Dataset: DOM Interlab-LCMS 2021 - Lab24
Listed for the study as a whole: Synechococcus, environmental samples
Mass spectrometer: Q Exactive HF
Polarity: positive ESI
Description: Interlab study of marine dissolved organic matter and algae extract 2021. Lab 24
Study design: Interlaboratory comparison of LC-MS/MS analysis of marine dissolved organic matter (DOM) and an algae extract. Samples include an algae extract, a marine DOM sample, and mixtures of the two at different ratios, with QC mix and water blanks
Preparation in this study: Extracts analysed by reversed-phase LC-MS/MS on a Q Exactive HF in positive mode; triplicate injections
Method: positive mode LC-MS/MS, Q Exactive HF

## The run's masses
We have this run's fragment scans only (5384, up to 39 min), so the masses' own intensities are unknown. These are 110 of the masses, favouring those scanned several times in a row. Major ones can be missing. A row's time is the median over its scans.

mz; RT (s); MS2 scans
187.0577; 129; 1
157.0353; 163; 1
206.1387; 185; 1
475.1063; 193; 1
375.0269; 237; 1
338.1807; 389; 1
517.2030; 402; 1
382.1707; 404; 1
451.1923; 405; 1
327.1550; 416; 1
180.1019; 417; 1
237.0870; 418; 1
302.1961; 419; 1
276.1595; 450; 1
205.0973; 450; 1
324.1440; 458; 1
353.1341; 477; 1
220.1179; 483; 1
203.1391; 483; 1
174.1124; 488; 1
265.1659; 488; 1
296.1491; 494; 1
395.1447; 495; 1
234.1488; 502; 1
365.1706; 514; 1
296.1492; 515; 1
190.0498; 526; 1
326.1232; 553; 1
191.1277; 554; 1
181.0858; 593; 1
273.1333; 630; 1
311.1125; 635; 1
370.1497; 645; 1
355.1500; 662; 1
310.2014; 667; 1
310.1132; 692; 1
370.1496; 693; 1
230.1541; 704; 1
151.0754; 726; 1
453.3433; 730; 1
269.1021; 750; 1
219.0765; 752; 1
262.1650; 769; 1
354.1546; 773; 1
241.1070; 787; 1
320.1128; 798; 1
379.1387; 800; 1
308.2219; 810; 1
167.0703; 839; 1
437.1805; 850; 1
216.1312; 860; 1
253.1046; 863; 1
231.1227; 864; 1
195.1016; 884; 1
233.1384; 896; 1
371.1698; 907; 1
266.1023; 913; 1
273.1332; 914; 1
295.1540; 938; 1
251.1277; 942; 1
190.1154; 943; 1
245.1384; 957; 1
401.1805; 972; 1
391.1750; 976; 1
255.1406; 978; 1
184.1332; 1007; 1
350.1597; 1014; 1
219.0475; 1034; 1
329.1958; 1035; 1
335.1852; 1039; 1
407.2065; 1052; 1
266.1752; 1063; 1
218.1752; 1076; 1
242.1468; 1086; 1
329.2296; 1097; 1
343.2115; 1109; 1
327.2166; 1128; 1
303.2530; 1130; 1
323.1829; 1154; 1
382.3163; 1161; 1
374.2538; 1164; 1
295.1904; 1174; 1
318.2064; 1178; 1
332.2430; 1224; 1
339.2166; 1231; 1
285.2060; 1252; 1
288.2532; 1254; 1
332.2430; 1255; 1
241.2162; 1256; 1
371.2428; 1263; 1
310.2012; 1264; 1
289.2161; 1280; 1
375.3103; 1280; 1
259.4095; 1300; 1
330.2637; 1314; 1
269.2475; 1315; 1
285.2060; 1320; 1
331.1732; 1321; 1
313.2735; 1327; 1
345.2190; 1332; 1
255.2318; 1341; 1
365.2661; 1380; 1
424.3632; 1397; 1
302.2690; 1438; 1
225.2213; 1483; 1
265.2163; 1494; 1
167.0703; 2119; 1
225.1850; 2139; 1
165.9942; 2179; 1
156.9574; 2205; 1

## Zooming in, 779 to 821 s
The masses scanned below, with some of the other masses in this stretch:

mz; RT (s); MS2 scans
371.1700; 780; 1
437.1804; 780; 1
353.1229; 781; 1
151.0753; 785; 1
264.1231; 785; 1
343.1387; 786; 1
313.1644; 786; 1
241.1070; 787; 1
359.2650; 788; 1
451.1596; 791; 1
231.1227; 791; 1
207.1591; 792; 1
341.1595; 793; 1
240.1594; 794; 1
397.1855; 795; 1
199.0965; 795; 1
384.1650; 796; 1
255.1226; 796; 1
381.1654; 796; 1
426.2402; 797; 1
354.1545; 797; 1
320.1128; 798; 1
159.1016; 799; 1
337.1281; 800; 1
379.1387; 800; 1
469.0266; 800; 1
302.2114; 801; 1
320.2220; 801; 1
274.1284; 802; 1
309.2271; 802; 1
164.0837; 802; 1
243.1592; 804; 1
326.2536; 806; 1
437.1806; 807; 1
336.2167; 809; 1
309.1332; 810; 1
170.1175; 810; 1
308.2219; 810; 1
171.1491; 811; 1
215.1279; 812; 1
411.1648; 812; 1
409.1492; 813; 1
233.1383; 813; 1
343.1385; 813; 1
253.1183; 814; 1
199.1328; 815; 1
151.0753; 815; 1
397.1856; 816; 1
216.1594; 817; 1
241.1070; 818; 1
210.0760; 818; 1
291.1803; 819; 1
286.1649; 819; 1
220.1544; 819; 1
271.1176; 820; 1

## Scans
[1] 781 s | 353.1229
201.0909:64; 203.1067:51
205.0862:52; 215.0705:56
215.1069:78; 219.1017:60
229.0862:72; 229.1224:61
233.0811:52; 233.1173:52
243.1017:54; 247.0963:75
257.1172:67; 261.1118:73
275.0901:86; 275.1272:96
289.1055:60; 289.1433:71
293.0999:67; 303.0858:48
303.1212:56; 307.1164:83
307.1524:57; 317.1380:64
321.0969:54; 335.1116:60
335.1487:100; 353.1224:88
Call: Composition C17H21O8+; not identified further. (p = 0.91).
Fragment ions:
- m/z 353.1224 precursor
- m/z 321.0969 C16H17O7+ loss of CH4O
- m/z 303.0858 C16H15O6+
- m/z 275.1272 C16H19O4+ loss of CH2O4
- m/z 261.1118 C15H17O4+ loss of C2H4O4
- m/z 257.1172 C16H17O3+ loss of CH4O5
- m/z 247.0963 C14H15O4+ loss of C3H6O4
- m/z 243.1017 C15H15O3+ loss of C2H6O5
- m/z 233.1173 C14H17O3+ loss of C3H4O5
- m/z 233.0811 C13H13O4+ loss of C4H8O4
- m/z 229.1224 C15H17O2+ loss of C2H4O6
- m/z 229.0862 C14H13O3+ loss of C3H8O5
- m/z 219.1017 C13H15O3+ loss of C4H6O5
- m/z 215.1069 C14H15O2+ loss of C3H6O6
- m/z 215.0705 C13H11O3+ loss of C4H10O5
- m/z 205.0862 C12H13O3+ loss of C5H8O5
- m/z 203.1067 C13H15O2+ loss of C4H6O6
- m/z 201.0909 C13H13O2+ loss of C4H8O6

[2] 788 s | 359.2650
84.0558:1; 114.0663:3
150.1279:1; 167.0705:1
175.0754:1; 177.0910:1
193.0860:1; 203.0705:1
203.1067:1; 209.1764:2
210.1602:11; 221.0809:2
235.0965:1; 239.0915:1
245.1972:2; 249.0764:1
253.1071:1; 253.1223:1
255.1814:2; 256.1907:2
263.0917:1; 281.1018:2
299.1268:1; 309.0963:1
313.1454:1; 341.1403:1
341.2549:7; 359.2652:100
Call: Neutral losses: H2O to 341.2549. Tentative formulas, best first: C17H35N4O4+, score 0.86. The first would be C17H34N4O4 as [M+H]+. Under C17H35N4O4+: fragments: 341.2549 C17H33N4O3+, 256.1907 C14H26NO3+, 255.1814 C12H23N4O2+, 245.1972 C11H25N4O2+, 210.1602 C11H20N3O+, 209.1764 C11H21N4+, 193.0860 C11H13O3+, 177.0910 C11H13O2+, 175.0754 C11H11O2+, 167.0705 C9H11O3+, 150.1279 C10H16N+, 114.0663 C4H8N3O+, 84.0558 C3H6N3+.

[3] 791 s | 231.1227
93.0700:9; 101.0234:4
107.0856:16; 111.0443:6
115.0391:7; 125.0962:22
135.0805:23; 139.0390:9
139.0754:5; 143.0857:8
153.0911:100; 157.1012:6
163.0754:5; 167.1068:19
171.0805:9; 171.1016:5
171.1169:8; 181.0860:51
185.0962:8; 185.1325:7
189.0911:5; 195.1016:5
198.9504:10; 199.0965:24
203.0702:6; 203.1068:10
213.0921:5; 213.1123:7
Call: Ion C11H19O5+, likely [M+H]+ of C11H18O5; structure open. (p = 0.87).
Fragment ions:
- m/z 213.1123 C11H17O4+ loss of H2O
- m/z 199.0965 C10H15O4+ loss of CH4O
- m/z 195.1016 C11H15O3+ loss of 2 H2O
- m/z 181.0860 C10H13O3+
- m/z 171.1016 C9H15O3+ loss of C2H4O2
- m/z 167.1068 C10H15O2+ loss of CH2O2 + H2O
- m/z 163.0754 C10H11O2+
- m/z 153.0911 C9H13O2+ loss of C2H6O3
- m/z 139.0754 C8H11O2+ loss of C3H8O3
- m/z 135.0805 C9H11O+
- m/z 125.0962 C8H13O+ loss of C3H6O4
- m/z 115.0391 C5H7O3+ loss of C6H12O2
- m/z 111.0443 C6H7O2+ loss of C5H12O3
- m/z 107.0856 C8H11+ loss of C3H8O5
- m/z 101.0234 C4H5O3+ loss of C7H14O2
- m/z 93.0700 C7H9+ loss of C4H10O5

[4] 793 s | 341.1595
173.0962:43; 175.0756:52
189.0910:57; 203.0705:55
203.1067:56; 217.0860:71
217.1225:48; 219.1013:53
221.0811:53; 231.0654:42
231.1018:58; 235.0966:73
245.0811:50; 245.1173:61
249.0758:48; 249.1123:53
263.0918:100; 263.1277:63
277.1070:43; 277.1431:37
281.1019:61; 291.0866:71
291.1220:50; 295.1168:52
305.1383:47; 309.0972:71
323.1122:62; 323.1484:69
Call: Ion C17H25O7+, likely [M+H]+ of C17H24O7; structure open. (p = 0.89).
Fragment ions:
- m/z 323.1484 C17H23O6+ loss of H2O
- m/z 305.1383 C17H21O5+ loss of 2 H2O
- m/z 291.1220 C16H19O5+
- m/z 281.1019 C14H17O6+ loss of C3H8O
- m/z 277.1431 C16H21O4+ loss of CH2O2 + H2O
- m/z 277.1070 C15H17O5+
- m/z 263.1277 C15H19O4+ loss of C2H6O3
- m/z 263.0918 C14H15O5+
- m/z 249.1123 C14H17O4+ loss of C3H8O3
- m/z 245.1173 C15H17O3+
- m/z 245.0811 C14H13O4+
- m/z 235.0966 C13H15O4+ loss of C4H10O3
- m/z 231.1018 C14H15O3+
- m/z 221.0811 C12H13O4+ loss of C5H12O3
- m/z 219.1013 C13H15O3+ loss of C4H10O4
- m/z 217.1225 C14H17O2+ loss of C3H8O5
- m/z 203.1067 C13H15O2+ loss of C4H10O5
- m/z 189.0910 C12H13O2+ loss of C5H12O5
- m/z 175.0756 C11H11O2+ loss of C6H14O5
- m/z 173.0962 C12H13O+ loss of C5H12O6

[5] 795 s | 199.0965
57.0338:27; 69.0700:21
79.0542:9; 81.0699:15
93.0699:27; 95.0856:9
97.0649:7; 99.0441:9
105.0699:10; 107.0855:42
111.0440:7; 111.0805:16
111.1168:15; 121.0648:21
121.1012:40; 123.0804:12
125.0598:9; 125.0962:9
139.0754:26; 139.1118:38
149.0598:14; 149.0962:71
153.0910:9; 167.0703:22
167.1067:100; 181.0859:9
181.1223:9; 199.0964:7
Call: Composition C10H15O4+; not identified further. (p = 1.00).
Fragment ions:
- m/z 199.0964 precursor
- m/z 181.0859 C10H13O3+ loss of H2O
- m/z 167.0703 C9H11O3+ loss of CH4O
- m/z 153.0910 C9H13O2+ loss of CH2O2
- m/z 149.0598 C9H9O2+
- m/z 139.0754 C8H11O2+ loss of C2H4O2
- m/z 125.0962 C8H13O+ loss of C2H2O3
- m/z 125.0598 C7H9O2+ loss of C3H6O2
- m/z 123.0804 C8H11O+ loss of C2H4O3
- m/z 121.1012 C9H13+ loss of CH2O4
- m/z 121.0648 C8H9O+ loss of C2H6O3
- m/z 111.1168 C8H15+ loss of C2O4
- m/z 111.0805 C7H11O+ loss of C3H4O3
- m/z 111.0440 C6H7O2+ loss of C4H8O2
- m/z 107.0855 C8H11+ loss of C2H4O4
- m/z 105.0699 C8H9+ loss of C2H6O4
- m/z 99.0441 C5H7O2+ loss of C5H8O2
- m/z 97.0649 C6H9O+ loss of C4H6O3
- m/z 95.0856 C7H11+ loss of C3H4O4
- m/z 93.0699 C7H9+ loss of C3H6O4
- m/z 81.0699 C6H9+ loss of C4H6O4
- m/z 79.0542 C6H7+ loss of C4H8O4
- m/z 69.0700 C5H9+ loss of C5H6O4
- m/z 57.0338 C3H5O+ loss of C7H10O3

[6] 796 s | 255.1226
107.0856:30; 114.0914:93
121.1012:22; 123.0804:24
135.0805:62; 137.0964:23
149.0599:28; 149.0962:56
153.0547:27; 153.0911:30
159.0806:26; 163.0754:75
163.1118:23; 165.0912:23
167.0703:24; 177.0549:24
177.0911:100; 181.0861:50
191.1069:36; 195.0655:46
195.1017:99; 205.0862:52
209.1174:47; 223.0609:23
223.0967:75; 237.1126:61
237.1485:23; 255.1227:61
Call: Ion C13H19O5+, likely [M+H]+ of C13H18O5; structure open. (p = 0.87).
Fragment ions:
- m/z 255.1227 precursor
- m/z 237.1126 C13H17O4+ loss of H2O
- m/z 223.0967 C12H15O4+ loss of CH4O
- m/z 209.1174 C12H17O3+ loss of CH2O2
- m/z 205.0862 C12H13O3+
- m/z 195.1017 C11H15O3+ loss of C2H4O2
- m/z 195.0655 C10H11O4+ loss of C3H8O
- m/z 191.1069 C12H15O2+ loss of CH2O2 + H2O
- m/z 181.0861 C10H13O3+ loss of C3H6O2
- m/z 177.0911 C11H13O2+ loss of C2H6O3
- m/z 177.0549 C10H9O3+
- m/z 167.0703 C9H11O3+ loss of C4H8O2
- m/z 165.0912 C10H13O2+ loss of C3H6O3
- m/z 163.1118 C11H15O+ loss of C2H4O4
- m/z 163.0754 C10H11O2+ loss of C3H8O3
- m/z 159.0806 C11H11O+
- m/z 153.0911 C9H13O2+ loss of C4H6O3
- m/z 153.0547 C8H9O3+ loss of C5H10O2
- m/z 149.0962 C10H13O+ loss of C3H6O4
- m/z 149.0599 C9H9O2+ loss of C4H10O3
- m/z 137.0964 C9H13O+ loss of C4H6O4
- m/z 135.0805 C9H11O+ loss of C4H8O4
- m/z 123.0804 C8H11O+ loss of C5H8O4
- m/z 121.1012 C9H13+ loss of C4H6O5
- m/z 107.0856 C8H11+ loss of C5H8O5

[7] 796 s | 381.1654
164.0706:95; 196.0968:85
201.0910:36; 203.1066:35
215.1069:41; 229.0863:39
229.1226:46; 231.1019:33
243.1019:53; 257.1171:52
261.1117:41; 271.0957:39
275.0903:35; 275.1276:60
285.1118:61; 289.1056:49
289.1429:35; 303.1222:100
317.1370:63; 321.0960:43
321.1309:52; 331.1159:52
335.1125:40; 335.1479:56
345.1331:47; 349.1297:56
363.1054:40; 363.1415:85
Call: Likely calcium adduct ion: CaC12H32NO8Na+. (p = 0.69)

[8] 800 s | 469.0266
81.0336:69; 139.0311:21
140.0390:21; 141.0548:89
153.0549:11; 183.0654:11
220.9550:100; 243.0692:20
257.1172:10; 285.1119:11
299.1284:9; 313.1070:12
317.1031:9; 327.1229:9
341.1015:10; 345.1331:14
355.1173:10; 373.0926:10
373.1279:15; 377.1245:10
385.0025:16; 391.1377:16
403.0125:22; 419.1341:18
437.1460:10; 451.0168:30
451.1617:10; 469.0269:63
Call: Neutral losses: H2O to 451.0168. Fragments with one fitting formula: 153.0549 C8H9O3+, 141.0548 C7H9O3+, 81.0336 C5H5O+.

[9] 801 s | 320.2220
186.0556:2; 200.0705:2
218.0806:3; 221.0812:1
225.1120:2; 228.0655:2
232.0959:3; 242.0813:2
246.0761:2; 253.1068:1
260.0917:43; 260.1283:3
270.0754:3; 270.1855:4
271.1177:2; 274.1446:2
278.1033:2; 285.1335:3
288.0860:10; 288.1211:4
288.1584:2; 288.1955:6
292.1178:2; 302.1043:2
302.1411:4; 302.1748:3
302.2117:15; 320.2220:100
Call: Ion C19H30NO3+, likely [M+H]+ of C19H29NO3; structure open.

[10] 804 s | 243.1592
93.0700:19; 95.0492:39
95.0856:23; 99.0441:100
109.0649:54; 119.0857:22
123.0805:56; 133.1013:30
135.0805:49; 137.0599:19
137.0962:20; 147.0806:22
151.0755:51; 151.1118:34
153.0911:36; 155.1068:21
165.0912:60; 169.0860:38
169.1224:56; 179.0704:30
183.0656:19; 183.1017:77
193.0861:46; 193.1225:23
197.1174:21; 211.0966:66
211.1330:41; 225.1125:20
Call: Ion C13H23O4+, likely [M+H]+ of C13H22O4; structure open. (p = 0.75).
Fragment ions:
- m/z 211.1330 C12H19O3+ loss of CH4O
- m/z 197.1174 C11H17O3+ loss of C2H6O
- m/z 193.1225 C12H17O2+
- m/z 183.1017 C10H15O3+ loss of C3H8O
- m/z 169.1224 C10H17O2+ loss of C3H6O2
- m/z 169.0860 C9H13O3+ loss of C4H10O
- m/z 165.0912 C10H13O2+
- m/z 155.1068 C9H15O2+ loss of C4H8O2
- m/z 153.0911 C9H13O2+ loss of C4H10O2
- m/z 151.1118 C10H15O+ loss of C3H8O3
- m/z 147.0806 C10H11O+
- m/z 137.0962 C9H13O+ loss of C4H10O3
- m/z 133.1013 C10H13+
- m/z 123.0805 C8H11O+ loss of C5H12O3
- m/z 119.0857 C9H11+
- m/z 109.0649 C7H9O+ loss of C6H14O3
- m/z 99.0441 C5H7O2+ loss of C8H16O2
- m/z 95.0856 C7H11+ loss of C6H12O4
- m/z 95.0492 C6H7O+ loss of C7H16O3
- m/z 93.0700 C7H9+ loss of C6H14O4
Structure candidates for C13H22O4 [M+H]+, most likely first:
- methyl 8,11-dioxododecanoate, COC(=O)CCCCCCC(=O)CCC(C)=O (15%)
- other (85%)

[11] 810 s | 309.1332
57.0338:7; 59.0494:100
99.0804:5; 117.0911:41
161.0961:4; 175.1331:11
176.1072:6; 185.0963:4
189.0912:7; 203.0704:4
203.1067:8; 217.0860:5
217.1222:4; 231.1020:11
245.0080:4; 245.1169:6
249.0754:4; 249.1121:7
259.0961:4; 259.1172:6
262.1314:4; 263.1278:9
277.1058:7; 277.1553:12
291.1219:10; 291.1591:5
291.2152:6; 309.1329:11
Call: Composition C16H21O6+; not identified further. (p = 0.99).
Fragment ions:
- m/z 309.1329 precursor
- m/z 263.1278 C15H19O4+ loss of CH2O2
- m/z 259.1172 C12H19O6+ loss of C4H2
- m/z 249.1121 C14H17O4+ loss of C2H4O2
- m/z 249.0754 C13H13O5+ loss of C3H8O
- m/z 245.1169 C15H17O3+ loss of CH2O2 + H2O
- m/z 231.1020 C14H15O3+ loss of C2H6O3
- m/z 217.1222 C14H17O2+ loss of C2H4O4
- m/z 217.0860 C13H13O3+ loss of C3H8O3
- m/z 203.1067 C13H15O2+ loss of C3H6O4
- m/z 189.0912 C12H13O2+ loss of C4H8O4
- m/z 185.0963 C13H13O+ loss of C3H8O5
- m/z 161.0961 C11H13O+ loss of C5H8O5
- m/z 117.0911 C6H13O2+ loss of C10H8O4
- m/z 99.0804 C6H11O+
- m/z 59.0494 C3H7O+
- m/z 57.0338 C3H5O+

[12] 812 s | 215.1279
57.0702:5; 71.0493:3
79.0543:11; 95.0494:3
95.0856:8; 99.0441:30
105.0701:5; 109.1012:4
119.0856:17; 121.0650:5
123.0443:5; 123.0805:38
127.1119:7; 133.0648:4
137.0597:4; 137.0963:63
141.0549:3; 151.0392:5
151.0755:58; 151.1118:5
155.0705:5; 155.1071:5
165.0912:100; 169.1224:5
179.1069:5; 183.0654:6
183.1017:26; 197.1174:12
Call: Ion C11H19O4+, likely [M+H]+ of C11H18O4; structure open. (p = 0.94).
Fragment ions:
- m/z 197.1174 C11H17O3+ loss of H2O
- m/z 183.1017 C10H15O3+ loss of CH4O
- m/z 179.1069 C11H15O2+ loss of 2 H2O
- m/z 169.1224 C10H17O2+ loss of CH2O2
- m/z 165.0912 C10H13O2+
- m/z 155.1071 C9H15O2+ loss of C2H4O2
- m/z 155.0705 C8H11O3+ loss of C3H8O
- m/z 151.1118 C10H15O+ loss of CH2O2 + H2O
- m/z 151.0755 C9H11O2+
- m/z 137.0963 C9H13O+ loss of C2H6O3
- m/z 137.0597 C8H9O2+
- m/z 127.1119 C8H15O+ loss of C3H4O3
- m/z 123.0805 C8H11O+ loss of C3H8O3
- m/z 121.0650 C8H9O+
- m/z 119.0856 C9H11+
- m/z 105.0701 C8H9+
- m/z 99.0441 C5H7O2+ loss of C6H12O2
- m/z 95.0856 C7H11+ loss of C4H8O4
- m/z 79.0543 C6H7+ loss of C5H12O4
- m/z 57.0702 C4H9+ loss of C7H10O4

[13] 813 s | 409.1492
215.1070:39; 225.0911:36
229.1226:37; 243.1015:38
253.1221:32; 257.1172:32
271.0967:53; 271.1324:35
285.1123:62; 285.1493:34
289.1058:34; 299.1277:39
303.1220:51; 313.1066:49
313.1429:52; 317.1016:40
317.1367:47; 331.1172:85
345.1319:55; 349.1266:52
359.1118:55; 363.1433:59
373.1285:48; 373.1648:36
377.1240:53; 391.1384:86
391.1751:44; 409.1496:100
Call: Ion C20H25O9+, likely [M+H]+ of C20H24O9; structure open. (p = 0.95).
Fragment ions:
- m/z 409.1496 precursor
- m/z 391.1384 C20H23O8+ loss of H2O
- m/z 377.1240 C19H21O8+ loss of CH4O
- m/z 373.1285 C20H21O7+ loss of 2 H2O
- m/z 363.1433 C19H23O7+ loss of CH2O2
- m/z 359.1118 C19H19O7+
- m/z 331.1172 C18H19O6+ loss of C2H6O3
- m/z 317.1016 C17H17O6+ loss of C3H8O3
- m/z 313.1429 C19H21O4+ loss of CH4O5
- m/z 313.1066 C18H17O5+
- m/z 303.1220 C17H19O5+ loss of C3H6O4
- m/z 299.1277 C18H19O4+ loss of C2H6O5
- m/z 285.1493 C18H21O3+ loss of C2H4O6
- m/z 285.1123 C17H17O4+ loss of C3H8O5
- m/z 271.1324 C17H19O3+ loss of C3H6O6
- m/z 271.0967 C16H15O4+ loss of C4H10O5
- m/z 257.1172 C16H17O3+ loss of C4H8O6
- m/z 253.1221 C17H17O2+ loss of C3H8O7
- m/z 243.1015 C15H15O3+ loss of C5H10O6
- m/z 229.1226 C15H17O2+ loss of C5H8O7
- m/z 225.0911 C15H13O2+ loss of C5H12O7
- m/z 215.1070 C14H15O2+ loss of C6H10O7

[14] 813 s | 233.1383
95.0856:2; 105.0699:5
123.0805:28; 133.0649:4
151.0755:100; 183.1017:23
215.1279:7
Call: Ion C11H21O5+, likely [M+H]+ of C11H20O5; structure open. (p = 0.98).
Fragment ions:
- m/z 215.1279 C11H19O4+ loss of H2O
- m/z 183.1017 C10H15O3+
- m/z 151.0755 C9H11O2+
- m/z 123.0805 C8H11O+
- m/z 105.0699 C8H9+

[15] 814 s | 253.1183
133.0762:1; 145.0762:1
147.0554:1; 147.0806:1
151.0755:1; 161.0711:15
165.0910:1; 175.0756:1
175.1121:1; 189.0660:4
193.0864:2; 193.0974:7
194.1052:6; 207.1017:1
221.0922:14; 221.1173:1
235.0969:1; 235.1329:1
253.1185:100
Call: Composition C12H17N2O4+; not identified further. (p = 1.00).
Fragment ions:
- m/z 253.1185 precursor
- m/z 221.0922 C11H13N2O3+ loss of CH4O
- m/z 194.1052 C10H14N2O2+•
- m/z 193.0974 C10H13N2O2+ loss of C2H4O2
- m/z 193.0864 C11H13O3+ loss of CH4N2O
- m/z 189.0660 C10H9N2O2+
- m/z 175.0756 C11H11O2+ loss of CH6N2O2
- m/z 161.0711 C9H9N2O+ loss of C3H8O3
- m/z 147.0554 C8H7N2O+ loss of C4H10O3
- m/z 133.0762 C8H9N2+ loss of C4H8O4

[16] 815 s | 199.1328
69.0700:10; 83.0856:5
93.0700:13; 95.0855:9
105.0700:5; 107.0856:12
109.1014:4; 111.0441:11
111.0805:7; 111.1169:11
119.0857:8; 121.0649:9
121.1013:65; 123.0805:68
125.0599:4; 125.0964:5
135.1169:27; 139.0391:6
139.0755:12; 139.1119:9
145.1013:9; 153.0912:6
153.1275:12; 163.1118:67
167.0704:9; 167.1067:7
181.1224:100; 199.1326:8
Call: Composition C11H19O3+; not identified further. (p = 1.00).
Fragment ions:
- m/z 199.1326 precursor
- m/z 181.1224 C11H17O2+ loss of H2O
- m/z 167.1067 C10H15O2+ loss of CH4O
- m/z 163.1118 C11H15O+ loss of 2 H2O
- m/z 153.1275 C10H17O+ loss of CH2O2
- m/z 153.0912 C9H13O2+ loss of C2H6O
- m/z 145.1013 C11H13+ loss of 3 H2O
- m/z 139.1119 C9H15O+ loss of C2H4O2
- m/z 139.0755 C8H11O2+ loss of C3H8O
- m/z 135.1169 C10H15+ loss of CH2O2 + H2O
- m/z 125.0964 C8H13O+ loss of C3H6O2
- m/z 125.0599 C7H9O2+ loss of C4H10O
- m/z 123.0805 C8H11O+ loss of C3H8O2
- m/z 121.1013 C9H13+ loss of C2H6O3
- m/z 121.0649 C8H9O+
- m/z 119.0857 C9H11+
- m/z 111.1169 C8H15+ loss of C3H4O3
- m/z 111.0805 C7H11O+ loss of C4H8O2
- m/z 111.0441 C6H7O2+ loss of C5H12O
- m/z 109.1014 C8H13+ loss of C3H6O3
- m/z 107.0856 C8H11+ loss of C3H8O3
- m/z 105.0700 C8H9+
- m/z 95.0855 C7H11+ loss of C4H8O3
- m/z 93.0700 C7H9+ loss of C4H10O3
- m/z 83.0856 C6H11+ loss of C5H8O3
- m/z 69.0700 C5H9+ loss of C6H10O3

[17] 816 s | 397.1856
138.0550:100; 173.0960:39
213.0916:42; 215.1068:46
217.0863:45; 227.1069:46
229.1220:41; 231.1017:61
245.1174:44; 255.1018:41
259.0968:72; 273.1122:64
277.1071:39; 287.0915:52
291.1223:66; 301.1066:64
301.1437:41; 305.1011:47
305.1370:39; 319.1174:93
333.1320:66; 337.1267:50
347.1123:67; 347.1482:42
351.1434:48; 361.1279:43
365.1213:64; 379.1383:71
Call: Ion C20H29O8+, likely [M+H]+ of C20H28O8; structure open. (p = 0.96).
Fragment ions:
- m/z 351.1434 C18H23O7+ loss of C2H6O
- m/z 347.1482 C19H23O6+
- m/z 319.1174 C17H19O6+
- m/z 301.1437 C18H21O4+
- m/z 301.1066 C17H17O5+
- m/z 291.1223 C16H19O5+ loss of C4H10O3
- m/z 277.1071 C15H17O5+ loss of C5H12O3
- m/z 245.1174 C15H17O3+ loss of C5H12O5
- m/z 231.1017 C14H15O3+ loss of C6H14O5
- m/z 229.1220 C15H17O2+ loss of C5H12O6
- m/z 217.0863 C13H13O3+ loss of C7H16O5
- m/z 215.1068 C14H15O2+ loss of C6H14O6
- m/z 213.0916 C14H13O2+
- m/z 173.0960 C12H13O+

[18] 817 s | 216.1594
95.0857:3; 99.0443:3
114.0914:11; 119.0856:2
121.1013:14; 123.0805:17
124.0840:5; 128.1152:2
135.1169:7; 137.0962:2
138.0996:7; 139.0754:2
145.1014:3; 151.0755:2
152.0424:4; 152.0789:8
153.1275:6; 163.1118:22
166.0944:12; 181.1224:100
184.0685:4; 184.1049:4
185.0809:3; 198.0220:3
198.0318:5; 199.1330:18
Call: Ion C11H22NO3+, likely [M+NH4]+ of C11H18O3; structure open. (p = 0.91).
Fragment ions:
- m/z 199.1330 C11H19O3+ loss of NH3
- m/z 181.1224 C11H17O2+ loss of H2O + NH3
- m/z 163.1118 C11H15O+ loss of 2 H2O + NH3
- m/z 153.1275 C10H17O+ loss of CH5NO2
- m/z 135.1169 C10H15+
- m/z 123.0805 C8H11O+
- m/z 121.1013 C9H13+
Structure candidates for C11H18O3 [M+NH4]+, most likely first:
- 5-(6-oxoheptyl)oxolan-2-one, CC(=O)CCCCCC1CCC(=O)O1 (29%)
- undecane-2,5,10-trione, CC(=O)CCCCC(=O)CCC(C)=O (12%)
- CC(=O)CCCCC1OC(=O)CC1C (in silico) (4%)
- other (55%)

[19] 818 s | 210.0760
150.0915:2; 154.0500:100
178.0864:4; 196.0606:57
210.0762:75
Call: Composition C10H12NO4+; not identified further. (p = 1.00).
Fragment ions:
- m/z 210.0762 precursor
- m/z 196.0606 C9H10NO4+ loss of CH2
- m/z 154.0500 C7H8NO3+ loss of C3H4O

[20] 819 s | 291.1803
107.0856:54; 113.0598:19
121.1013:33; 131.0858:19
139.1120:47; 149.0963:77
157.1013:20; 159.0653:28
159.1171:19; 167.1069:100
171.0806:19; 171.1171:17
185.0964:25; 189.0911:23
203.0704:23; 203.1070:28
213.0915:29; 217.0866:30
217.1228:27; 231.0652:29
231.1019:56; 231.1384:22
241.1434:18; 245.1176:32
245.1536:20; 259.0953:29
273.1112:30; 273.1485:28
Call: Fragments with one fitting formula: 159.0653 C7H11O4+, 139.1120 C9H15O+, 113.0598 C6H9O2+.

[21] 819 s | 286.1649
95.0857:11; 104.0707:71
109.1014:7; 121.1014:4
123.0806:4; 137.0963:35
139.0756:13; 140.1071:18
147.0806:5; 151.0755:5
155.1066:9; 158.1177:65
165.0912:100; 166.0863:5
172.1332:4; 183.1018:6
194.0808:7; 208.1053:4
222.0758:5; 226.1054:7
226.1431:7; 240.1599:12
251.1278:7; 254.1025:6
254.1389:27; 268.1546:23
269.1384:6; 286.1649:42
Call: Composition C14H24NO5+; not identified further. (p = 0.99).
Fragment ions:
- m/z 286.1649 precursor
- m/z 269.1384 C14H21O5+ loss of NH3
- m/z 268.1546 C14H22NO4+ loss of H2O
- m/z 254.1389 C13H20NO4+ loss of CH4O
- m/z 251.1278 C14H19O4+ loss of H2O + NH3
- m/z 240.1599 C13H22NO3+ loss of CH2O2
- m/z 226.1431 C12H20NO3+ loss of C2H4O2
- m/z 183.1018 C10H15O3+ loss of C4H9NO2
- m/z 166.0863 C9H12NO2+ loss of C5H12O3
- m/z 165.0912 C10H13O2+ loss of C4H11NO3
- m/z 158.1177 C8H16NO2+ loss of C6H8O3
- m/z 155.1066 C9H15O2+ loss of C5H9NO3
- m/z 151.0755 C9H11O2+ loss of C5H13NO3
- m/z 147.0806 C10H11O+
- m/z 140.1071 C8H14NO+ loss of C6H10O4
- m/z 139.0756 C8H11O2+ loss of C6H13NO3
- m/z 137.0963 C9H13O+ loss of C5H11NO4
- m/z 123.0806 C8H11O+ loss of C6H13NO4
- m/z 109.1014 C8H13+ loss of C6H11NO5
- m/z 104.0707 C4H10NO2+ loss of C10H14O3
- m/z 95.0857 C7H11+ loss of C7H13NO5

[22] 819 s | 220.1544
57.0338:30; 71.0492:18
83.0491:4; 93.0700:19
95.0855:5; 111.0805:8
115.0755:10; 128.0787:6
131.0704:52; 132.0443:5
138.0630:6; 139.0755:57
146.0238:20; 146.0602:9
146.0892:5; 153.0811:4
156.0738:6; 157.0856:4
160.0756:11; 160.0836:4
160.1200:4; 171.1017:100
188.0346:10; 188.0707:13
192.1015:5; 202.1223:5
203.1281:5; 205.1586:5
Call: Ion C10H22NO4+, likely [M+NH4]+ of C10H18O4; structure open. (p = 0.99).
Fragment ions:
- m/z 203.1281 C10H19O4+ loss of NH3
- m/z 171.1017 C9H15O3+
- m/z 139.0755 C8H11O2+
- m/z 131.0704 C6H11O3+ loss of C4H11NO
- m/z 115.0755 C6H11O2+ loss of C4H11NO2
- m/z 111.0805 C7H11O+
- m/z 95.0855 C7H11+
- m/z 93.0700 C7H9+
- m/z 71.0492 C4H7O+ loss of C6H15NO3
- m/z 57.0338 C3H5O+ loss of C7H17NO3

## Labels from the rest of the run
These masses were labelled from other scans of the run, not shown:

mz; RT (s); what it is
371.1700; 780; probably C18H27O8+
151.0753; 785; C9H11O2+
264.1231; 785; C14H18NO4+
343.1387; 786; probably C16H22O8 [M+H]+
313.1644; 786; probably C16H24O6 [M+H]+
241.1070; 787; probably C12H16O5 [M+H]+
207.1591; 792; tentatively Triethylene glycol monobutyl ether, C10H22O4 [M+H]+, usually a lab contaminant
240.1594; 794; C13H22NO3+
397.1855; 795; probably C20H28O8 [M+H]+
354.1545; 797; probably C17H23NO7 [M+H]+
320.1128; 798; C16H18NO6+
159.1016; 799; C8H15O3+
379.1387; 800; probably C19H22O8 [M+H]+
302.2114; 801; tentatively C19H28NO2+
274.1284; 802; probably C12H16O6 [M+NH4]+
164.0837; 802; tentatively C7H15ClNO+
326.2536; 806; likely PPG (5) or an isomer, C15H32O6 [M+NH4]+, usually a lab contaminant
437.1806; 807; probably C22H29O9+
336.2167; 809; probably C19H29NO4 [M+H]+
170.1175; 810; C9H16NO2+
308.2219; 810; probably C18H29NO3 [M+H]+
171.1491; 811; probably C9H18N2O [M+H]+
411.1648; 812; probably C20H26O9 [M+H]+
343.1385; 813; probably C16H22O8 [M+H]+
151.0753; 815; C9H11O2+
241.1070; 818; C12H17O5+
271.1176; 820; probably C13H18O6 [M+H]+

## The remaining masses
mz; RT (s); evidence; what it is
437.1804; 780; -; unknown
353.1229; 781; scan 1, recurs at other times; C17H21O8+ (perhaps background, or a peak's tail)
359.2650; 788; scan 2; unknown
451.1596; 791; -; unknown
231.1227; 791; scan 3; probably C11H18O5 [M+H]+
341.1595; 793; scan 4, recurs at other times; probably C17H24O7 [M+H]+ (perhaps background, or a peak's tail)
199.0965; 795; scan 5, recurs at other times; C10H15O4+ (perhaps background, or a peak's tail)
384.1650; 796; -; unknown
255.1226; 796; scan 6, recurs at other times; probably C13H18O5 [M+H]+ (perhaps background, or a peak's tail)
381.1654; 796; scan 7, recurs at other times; probably a calcium adduct ion (perhaps background, or a peak's tail)
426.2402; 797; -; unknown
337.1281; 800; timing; probably [M+H-NH3]+ of the molecule that gives 354.1545 (C17H23NO7)
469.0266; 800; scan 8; unknown
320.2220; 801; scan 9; probably C19H29NO3 [M+H]+
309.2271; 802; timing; probably [M+H]+ of the molecule that gives 326.2536 (likely PPG (5) or an isomer), usually a lab contaminant
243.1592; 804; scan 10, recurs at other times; probably C13H22O4 [M+H]+ (perhaps background, or a peak's tail)
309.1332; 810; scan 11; C16H21O6+
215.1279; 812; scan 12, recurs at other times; probably C11H18O4 [M+H]+ (perhaps background, or a peak's tail)
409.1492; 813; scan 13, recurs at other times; probably C20H24O9 [M+H]+ (perhaps background, or a peak's tail)
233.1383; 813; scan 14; probably C11H20O5 [M+H]+
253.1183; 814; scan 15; C12H17N2O4+
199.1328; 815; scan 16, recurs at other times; C11H19O3+ (perhaps background, or a peak's tail)
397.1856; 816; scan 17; probably C20H28O8 [M+H]+
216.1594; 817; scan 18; probably C11H18O3 [M+NH4]+
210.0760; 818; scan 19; C10H12NO4+
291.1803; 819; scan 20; unknown
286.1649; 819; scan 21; C14H24NO5+
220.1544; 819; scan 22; probably C10H18O4 [M+NH4]+

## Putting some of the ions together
- At 797 s, 2 masses probably come from one molecule, C17H23NO7: 354.1545 [M+H]+ and 337.1281 [M+H-NH3]+.
- At 806 s, 2 masses probably come from one molecule, likely PPG (5) or an isomer (C15H32O6), usually a lab contaminant: 326.2536 [M+NH4]+ and 309.2271 [M+H]+.